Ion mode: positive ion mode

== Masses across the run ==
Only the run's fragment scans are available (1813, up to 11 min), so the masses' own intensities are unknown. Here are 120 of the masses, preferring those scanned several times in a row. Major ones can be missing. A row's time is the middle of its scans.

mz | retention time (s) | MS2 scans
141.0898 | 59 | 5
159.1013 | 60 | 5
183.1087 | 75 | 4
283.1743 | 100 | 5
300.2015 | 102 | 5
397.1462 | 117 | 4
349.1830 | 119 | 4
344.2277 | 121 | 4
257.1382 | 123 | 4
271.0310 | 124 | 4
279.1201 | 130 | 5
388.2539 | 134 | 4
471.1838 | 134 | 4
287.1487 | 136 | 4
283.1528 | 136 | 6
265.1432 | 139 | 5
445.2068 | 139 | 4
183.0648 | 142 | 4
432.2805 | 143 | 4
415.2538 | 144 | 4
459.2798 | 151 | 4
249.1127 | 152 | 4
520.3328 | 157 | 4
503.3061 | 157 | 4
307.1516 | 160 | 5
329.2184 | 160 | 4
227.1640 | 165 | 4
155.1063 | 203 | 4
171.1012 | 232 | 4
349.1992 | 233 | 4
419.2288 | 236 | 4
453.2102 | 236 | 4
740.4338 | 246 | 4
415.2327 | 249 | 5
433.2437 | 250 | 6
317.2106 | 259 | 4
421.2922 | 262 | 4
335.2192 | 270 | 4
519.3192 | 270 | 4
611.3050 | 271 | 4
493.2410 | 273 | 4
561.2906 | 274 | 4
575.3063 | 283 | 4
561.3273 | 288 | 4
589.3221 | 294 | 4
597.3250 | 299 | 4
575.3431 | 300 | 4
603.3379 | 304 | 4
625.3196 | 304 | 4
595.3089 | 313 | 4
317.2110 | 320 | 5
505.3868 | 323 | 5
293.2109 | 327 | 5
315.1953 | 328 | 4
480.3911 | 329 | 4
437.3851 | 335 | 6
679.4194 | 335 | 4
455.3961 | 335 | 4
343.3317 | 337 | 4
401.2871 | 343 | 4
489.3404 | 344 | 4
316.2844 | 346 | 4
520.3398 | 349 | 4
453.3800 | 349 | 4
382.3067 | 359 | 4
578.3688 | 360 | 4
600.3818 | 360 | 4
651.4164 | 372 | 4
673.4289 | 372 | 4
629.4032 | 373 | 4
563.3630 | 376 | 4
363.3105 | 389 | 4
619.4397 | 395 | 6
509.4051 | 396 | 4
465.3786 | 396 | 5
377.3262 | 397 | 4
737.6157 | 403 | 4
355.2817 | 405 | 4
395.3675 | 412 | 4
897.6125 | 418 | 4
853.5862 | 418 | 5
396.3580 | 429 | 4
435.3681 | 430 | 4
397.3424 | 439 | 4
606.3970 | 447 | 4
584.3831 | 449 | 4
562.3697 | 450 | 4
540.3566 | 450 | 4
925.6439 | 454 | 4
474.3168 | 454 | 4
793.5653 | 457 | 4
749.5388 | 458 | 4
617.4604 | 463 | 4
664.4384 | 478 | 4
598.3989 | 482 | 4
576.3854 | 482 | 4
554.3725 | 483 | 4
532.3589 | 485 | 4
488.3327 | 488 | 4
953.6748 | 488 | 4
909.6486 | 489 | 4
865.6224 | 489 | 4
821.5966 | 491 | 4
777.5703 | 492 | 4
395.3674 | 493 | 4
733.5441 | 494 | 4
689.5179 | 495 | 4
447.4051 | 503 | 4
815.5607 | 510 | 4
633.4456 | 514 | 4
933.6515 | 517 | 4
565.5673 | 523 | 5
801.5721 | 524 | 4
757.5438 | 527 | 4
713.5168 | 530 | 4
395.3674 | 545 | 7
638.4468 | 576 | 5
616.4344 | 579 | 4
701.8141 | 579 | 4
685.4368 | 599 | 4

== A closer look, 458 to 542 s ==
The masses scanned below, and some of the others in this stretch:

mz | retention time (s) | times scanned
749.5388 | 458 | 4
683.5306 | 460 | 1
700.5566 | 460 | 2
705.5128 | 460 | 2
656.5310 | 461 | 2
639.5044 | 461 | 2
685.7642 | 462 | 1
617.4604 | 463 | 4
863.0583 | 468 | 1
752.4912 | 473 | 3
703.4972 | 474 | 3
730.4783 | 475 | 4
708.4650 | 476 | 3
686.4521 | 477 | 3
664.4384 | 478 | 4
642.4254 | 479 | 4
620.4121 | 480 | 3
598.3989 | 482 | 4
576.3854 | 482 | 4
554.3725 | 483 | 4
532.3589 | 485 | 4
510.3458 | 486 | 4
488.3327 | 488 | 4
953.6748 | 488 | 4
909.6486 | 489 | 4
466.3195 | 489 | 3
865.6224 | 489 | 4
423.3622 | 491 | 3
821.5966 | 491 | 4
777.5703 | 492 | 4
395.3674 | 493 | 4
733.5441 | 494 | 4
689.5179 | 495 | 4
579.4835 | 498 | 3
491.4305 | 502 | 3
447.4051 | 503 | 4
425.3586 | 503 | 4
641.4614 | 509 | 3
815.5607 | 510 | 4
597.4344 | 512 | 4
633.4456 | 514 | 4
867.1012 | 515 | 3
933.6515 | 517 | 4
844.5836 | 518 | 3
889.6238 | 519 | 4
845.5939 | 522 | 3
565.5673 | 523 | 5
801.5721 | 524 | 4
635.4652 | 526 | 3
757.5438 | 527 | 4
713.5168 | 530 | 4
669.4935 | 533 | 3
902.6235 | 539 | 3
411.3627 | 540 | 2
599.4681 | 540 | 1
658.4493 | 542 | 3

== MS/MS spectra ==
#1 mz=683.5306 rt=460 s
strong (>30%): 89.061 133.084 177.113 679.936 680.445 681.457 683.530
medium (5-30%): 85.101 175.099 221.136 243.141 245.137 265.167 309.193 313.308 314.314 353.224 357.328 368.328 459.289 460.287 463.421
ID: Best ion formula, uncertain: C36H75O11+. A better scan would help confirm this.

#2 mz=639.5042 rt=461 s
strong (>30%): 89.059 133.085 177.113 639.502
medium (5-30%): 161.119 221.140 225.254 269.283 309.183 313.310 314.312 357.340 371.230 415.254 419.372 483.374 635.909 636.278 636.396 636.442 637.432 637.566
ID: Best ion formula, uncertain: C34H71O10+. A better scan would help confirm this.
Assigned peaks:
269.283 = C18H37O+
313.310 = C20H41O2+
415.254 = C18H39O10+
419.372 = C24H51O5+
639.502 = C34H71O10+ precursor
Structure candidates for C34H70O10 [M+H]+, most likely first:
CCCCCCCCCCCCCCCCOCCOCCOCCOCCOCCOCCOCCOCCOCCO (0.15)
CC(C)(C)OCCCCCCCCCCCCCCOCCOCCOCCOCCOCCOCCOCCOCCO (0.04)
other (0.81)

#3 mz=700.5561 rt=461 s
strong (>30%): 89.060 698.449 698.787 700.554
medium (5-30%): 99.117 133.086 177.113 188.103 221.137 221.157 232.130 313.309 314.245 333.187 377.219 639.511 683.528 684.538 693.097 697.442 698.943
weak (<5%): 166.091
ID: Best ion formula, uncertain: C36H78NO11+.

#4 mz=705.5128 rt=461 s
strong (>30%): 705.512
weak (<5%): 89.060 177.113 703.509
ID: Tentatively CCCCCCCCCCCCCCCCOCCOCCOCCOCCOCCOCCOCCOCCOCCOCCO or a related isomer (C36H74O11, [M+Na]+). This ion alone may not settle the call.
Assigned peaks:
89.060 = C4H9O2+
177.113 = C8H17O4+

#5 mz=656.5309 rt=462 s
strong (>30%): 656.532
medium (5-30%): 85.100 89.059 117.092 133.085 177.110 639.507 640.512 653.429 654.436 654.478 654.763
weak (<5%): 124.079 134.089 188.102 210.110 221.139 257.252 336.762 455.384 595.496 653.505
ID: C34H74NO10+; most likely C34H70O10 as [M+NH4]+. No structure assigned.

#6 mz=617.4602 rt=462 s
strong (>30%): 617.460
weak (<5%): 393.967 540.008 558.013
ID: Best ion formula, uncertain: C32H66NaO9+. This ion alone may not settle the call.

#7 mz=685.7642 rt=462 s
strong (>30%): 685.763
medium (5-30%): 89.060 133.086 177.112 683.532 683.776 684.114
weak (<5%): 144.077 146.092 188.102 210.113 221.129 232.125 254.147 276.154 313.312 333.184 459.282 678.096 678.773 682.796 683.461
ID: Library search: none. Formula: undetermined. Fragments with one fitting formula: 133.086 C6H13O3+, 89.060 C4H9O2+. Commonly read as 133.086 (polyethylene glycol unit), 89.060 (polyethylene glycol unit), though other structures fit.

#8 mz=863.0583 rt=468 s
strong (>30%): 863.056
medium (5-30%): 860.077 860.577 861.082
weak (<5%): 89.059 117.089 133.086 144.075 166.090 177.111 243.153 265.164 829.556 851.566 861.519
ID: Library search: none. Formula: undetermined. Fragments with one fitting formula: 133.086 C6H13O3+, 89.059 C4H9O2+.

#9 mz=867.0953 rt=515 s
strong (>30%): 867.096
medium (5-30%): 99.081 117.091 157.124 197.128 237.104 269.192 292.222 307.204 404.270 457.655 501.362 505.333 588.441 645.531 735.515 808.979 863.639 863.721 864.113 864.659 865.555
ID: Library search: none. Formula: undetermined. Fragments with one fitting formula: 117.091 C6H13O2+, 99.081 C6H11O+.

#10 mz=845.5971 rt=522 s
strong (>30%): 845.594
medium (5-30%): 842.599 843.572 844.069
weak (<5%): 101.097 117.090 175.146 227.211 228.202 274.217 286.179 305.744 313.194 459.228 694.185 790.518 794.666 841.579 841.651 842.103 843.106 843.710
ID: Best ion formula, uncertain: C44H86NaO13+. A better scan would help confirm this.

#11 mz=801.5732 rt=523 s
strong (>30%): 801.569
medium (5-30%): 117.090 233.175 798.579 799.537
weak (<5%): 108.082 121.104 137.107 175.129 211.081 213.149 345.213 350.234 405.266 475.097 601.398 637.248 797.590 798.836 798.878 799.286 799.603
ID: Best ion formula, uncertain: C42H82NaO12+. A better scan would help confirm this.

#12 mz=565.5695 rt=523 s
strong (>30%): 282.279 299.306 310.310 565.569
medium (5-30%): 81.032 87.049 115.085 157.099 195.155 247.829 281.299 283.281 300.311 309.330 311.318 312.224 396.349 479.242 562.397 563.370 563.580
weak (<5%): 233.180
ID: Tentatively N-[2-(hexadecanoylamino)ethyl]octadecanamide, CCCCCCCCCCCCCCCCCC(=O)NCCNC(=O)CCCCCCCCCCCCCCC or a related isomer (C36H72N2O2, [M+H]+). A better scan would help confirm this.
Assigned peaks:
282.279 = C18H36NO+
299.306 = C18H39N2O+
310.310 = C20H40NO+
565.569 = C36H73N2O2+ precursor

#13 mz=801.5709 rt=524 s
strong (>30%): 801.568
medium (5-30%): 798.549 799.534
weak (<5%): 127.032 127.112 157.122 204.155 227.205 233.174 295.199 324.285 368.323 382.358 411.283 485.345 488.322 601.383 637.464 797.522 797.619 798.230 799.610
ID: Best ion formula, uncertain: C42H82NaO12+. A better scan would help confirm this.

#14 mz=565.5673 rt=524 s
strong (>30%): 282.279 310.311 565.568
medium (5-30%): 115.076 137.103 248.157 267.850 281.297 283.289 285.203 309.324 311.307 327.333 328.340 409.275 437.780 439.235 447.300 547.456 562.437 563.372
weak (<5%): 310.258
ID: Best ion formula, uncertain: C36H73N2O2+.
Assigned peaks:
115.076 = C6H11O2+
282.279 = C18H36NO+
310.311 = C20H40NO+
565.568 = C36H73N2O2+ precursor
Structure candidates for C36H72N2O2 [M+H]+, most likely first:
N-[2-(hexadecanoylamino)ethyl]octadecanamide, CCCCCCCCCCCCCCCCCC(=O)NCCNC(=O)CCCCCCCCCCCCCCC (0.31)
N-[4-(hexadecanoylamino)butyl]hexadecanamide, CCCCCCCCCCCCCCCC(=O)NCCCCNC(=O)CCCCCCCCCCCCCCC (0.11)
other (0.58)

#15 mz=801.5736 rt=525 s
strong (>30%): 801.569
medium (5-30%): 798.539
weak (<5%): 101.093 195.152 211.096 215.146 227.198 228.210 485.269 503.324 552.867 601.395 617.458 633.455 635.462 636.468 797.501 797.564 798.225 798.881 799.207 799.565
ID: Best ion formula, uncertain: C42H82NaO12+. A better scan would help confirm this.

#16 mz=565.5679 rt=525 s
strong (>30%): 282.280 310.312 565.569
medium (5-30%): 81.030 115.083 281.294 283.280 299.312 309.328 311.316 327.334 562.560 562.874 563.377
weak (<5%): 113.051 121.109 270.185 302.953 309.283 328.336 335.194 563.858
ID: Best ion formula, uncertain: C36H73N2O2+.

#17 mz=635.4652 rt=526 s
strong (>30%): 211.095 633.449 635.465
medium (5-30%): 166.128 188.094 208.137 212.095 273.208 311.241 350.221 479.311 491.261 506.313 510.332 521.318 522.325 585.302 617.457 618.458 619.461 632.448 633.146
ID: Best ion formula, uncertain: C41H63O5+. A better scan would help confirm this.

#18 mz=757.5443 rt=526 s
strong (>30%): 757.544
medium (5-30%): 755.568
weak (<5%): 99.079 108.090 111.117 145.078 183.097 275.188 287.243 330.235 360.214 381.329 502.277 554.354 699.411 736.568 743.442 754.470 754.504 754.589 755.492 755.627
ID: Best ion formula, uncertain: C40H78NaO11+. This ion alone may not settle the call.

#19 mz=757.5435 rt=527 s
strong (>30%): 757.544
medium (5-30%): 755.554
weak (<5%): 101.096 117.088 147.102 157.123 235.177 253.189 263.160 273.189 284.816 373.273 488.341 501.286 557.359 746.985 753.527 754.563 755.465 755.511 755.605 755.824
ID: Best ion formula, uncertain: C40H78NaO11+. This ion alone may not settle the call.

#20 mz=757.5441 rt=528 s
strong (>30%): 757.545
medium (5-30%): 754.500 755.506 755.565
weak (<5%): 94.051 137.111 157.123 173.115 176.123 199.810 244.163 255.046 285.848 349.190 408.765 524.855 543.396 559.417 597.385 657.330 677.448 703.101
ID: Best ion formula, uncertain: C40H78NaO11+. This ion alone may not settle the call.

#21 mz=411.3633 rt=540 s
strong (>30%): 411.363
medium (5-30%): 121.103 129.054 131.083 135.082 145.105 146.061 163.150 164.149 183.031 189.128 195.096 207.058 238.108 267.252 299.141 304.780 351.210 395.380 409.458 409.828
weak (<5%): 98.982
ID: Best ion formula, uncertain: C29H47O+. A better scan would help confirm this.

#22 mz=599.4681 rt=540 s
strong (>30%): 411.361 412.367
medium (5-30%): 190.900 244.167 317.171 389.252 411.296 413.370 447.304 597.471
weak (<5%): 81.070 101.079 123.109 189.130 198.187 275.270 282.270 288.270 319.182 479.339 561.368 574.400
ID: The ion is C38H63O5+. A better scan would help confirm this.
Assigned peaks:
81.070 = C6H9+
411.361 = C29H47O+ loss of C9H16O4

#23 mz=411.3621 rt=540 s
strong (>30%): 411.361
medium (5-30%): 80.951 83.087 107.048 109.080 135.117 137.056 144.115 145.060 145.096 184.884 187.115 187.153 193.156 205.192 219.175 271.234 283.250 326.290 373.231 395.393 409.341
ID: Best ion formula, uncertain: C29H47O+. A better scan would help confirm this.

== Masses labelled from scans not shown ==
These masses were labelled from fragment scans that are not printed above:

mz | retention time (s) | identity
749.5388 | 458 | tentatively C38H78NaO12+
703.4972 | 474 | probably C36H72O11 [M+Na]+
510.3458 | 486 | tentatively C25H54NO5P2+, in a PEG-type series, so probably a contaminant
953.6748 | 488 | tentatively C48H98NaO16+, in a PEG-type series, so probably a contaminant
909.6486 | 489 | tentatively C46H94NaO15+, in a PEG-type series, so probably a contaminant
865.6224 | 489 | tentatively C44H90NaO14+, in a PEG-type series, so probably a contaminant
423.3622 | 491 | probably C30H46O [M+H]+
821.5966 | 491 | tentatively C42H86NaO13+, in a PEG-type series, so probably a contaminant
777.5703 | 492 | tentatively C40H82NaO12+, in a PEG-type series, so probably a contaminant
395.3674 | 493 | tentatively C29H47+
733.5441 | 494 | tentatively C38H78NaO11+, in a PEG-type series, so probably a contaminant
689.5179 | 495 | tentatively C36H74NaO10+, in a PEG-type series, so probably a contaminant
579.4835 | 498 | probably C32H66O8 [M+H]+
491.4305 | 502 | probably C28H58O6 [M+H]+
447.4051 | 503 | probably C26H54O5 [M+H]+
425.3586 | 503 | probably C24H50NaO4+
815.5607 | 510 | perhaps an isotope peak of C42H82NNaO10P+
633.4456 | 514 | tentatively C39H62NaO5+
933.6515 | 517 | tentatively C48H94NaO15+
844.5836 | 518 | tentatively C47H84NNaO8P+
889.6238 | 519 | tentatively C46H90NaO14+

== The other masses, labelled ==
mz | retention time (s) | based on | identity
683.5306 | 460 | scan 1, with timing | probably [M+H]+ of the molecule that gives 705.5128 (C36H74O11), usually a lab contaminant
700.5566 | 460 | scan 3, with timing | probably [M+NH4]+ of the molecule that gives 705.5128 (C36H74O11), usually a lab contaminant
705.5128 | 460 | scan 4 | tentatively CCCCCCCCCCCCCCCCOCCOCCOCCOCCOCCOCCOCCOCCOCCOCCO or an isomer, C36H74O11 [M+Na]+, usually a lab contaminant
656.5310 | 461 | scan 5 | probably C34H70O10 [M+NH4]+
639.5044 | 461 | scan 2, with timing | probably [M+H]+ of the molecule that gives 656.5310 (C34H70O10)
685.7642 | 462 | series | probably a PEG-type polymer or detergent, in a series 44.026 Da apart in neutral mass
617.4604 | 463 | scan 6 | tentatively C32H66NaO9+
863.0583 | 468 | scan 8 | unknown
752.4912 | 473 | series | probably a PEG-type polymer or detergent, in a series 44.026 Da apart in neutral mass
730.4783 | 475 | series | probably a PEG-type polymer or detergent, in a series 44.026 Da apart in neutral mass
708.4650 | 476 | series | probably a PEG-type polymer or detergent, in a series 44.026 Da apart in neutral mass
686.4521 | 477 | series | probably a PEG-type polymer or detergent, in a series 44.026 Da apart in neutral mass
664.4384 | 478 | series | probably a PEG-type polymer or detergent, in a series 44.026 Da apart in neutral mass
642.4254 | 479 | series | probably a PEG-type polymer or detergent, in a series 44.026 Da apart in neutral mass
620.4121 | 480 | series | probably a PEG-type polymer or detergent, in a series 44.026 Da apart in neutral mass
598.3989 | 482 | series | probably a PEG-type polymer or detergent, in a series 44.026 Da apart in neutral mass
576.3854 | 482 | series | probably a PEG-type polymer or detergent, in a series 44.026 Da apart in neutral mass
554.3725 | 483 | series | probably a PEG-type polymer or detergent, in a series 44.026 Da apart in neutral mass
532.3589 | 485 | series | probably a PEG-type polymer or detergent, in a series 44.026 Da apart in neutral mass
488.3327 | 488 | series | probably a PEG-type polymer or detergent, in a series 44.026 Da apart in neutral mass
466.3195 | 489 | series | probably a PEG-type polymer or detergent, in a series 44.026 Da apart in neutral mass
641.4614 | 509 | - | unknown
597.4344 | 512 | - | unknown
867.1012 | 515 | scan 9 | unknown
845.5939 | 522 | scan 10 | tentatively C44H86NaO13+
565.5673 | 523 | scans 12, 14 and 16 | tentatively N-[2-(hexadecanoylamino)ethyl]octadecanamide or an isomer, C36H72N2O2 [M+H]+, usually a lab contaminant
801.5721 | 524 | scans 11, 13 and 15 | tentatively C42H82NaO12+
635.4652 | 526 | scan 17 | tentatively C41H63O5+
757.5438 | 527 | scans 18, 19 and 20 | tentatively C40H78NaO11+
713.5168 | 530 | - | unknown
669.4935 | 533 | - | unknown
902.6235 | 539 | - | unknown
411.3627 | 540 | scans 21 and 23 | tentatively C29H47O+
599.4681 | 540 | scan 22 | probably C38H63O5+
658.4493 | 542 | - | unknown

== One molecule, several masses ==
- At 460 s, 3 masses probably come from one molecule, tentatively CCCCCCCCCCCCCCCCOCCOCCOCCOCCOCCOCCOCCOCCOCCOCCO or an isomer (C36H74O11), usually a lab contaminant: 705.5128 [M+Na]+, 683.5306 [M+H]+ and 700.5566 [M+NH4]+.
- At 461 s, 2 masses probably come from one molecule, C34H70O10: 656.5310 [M+NH4]+ and 639.5044 [M+H]+.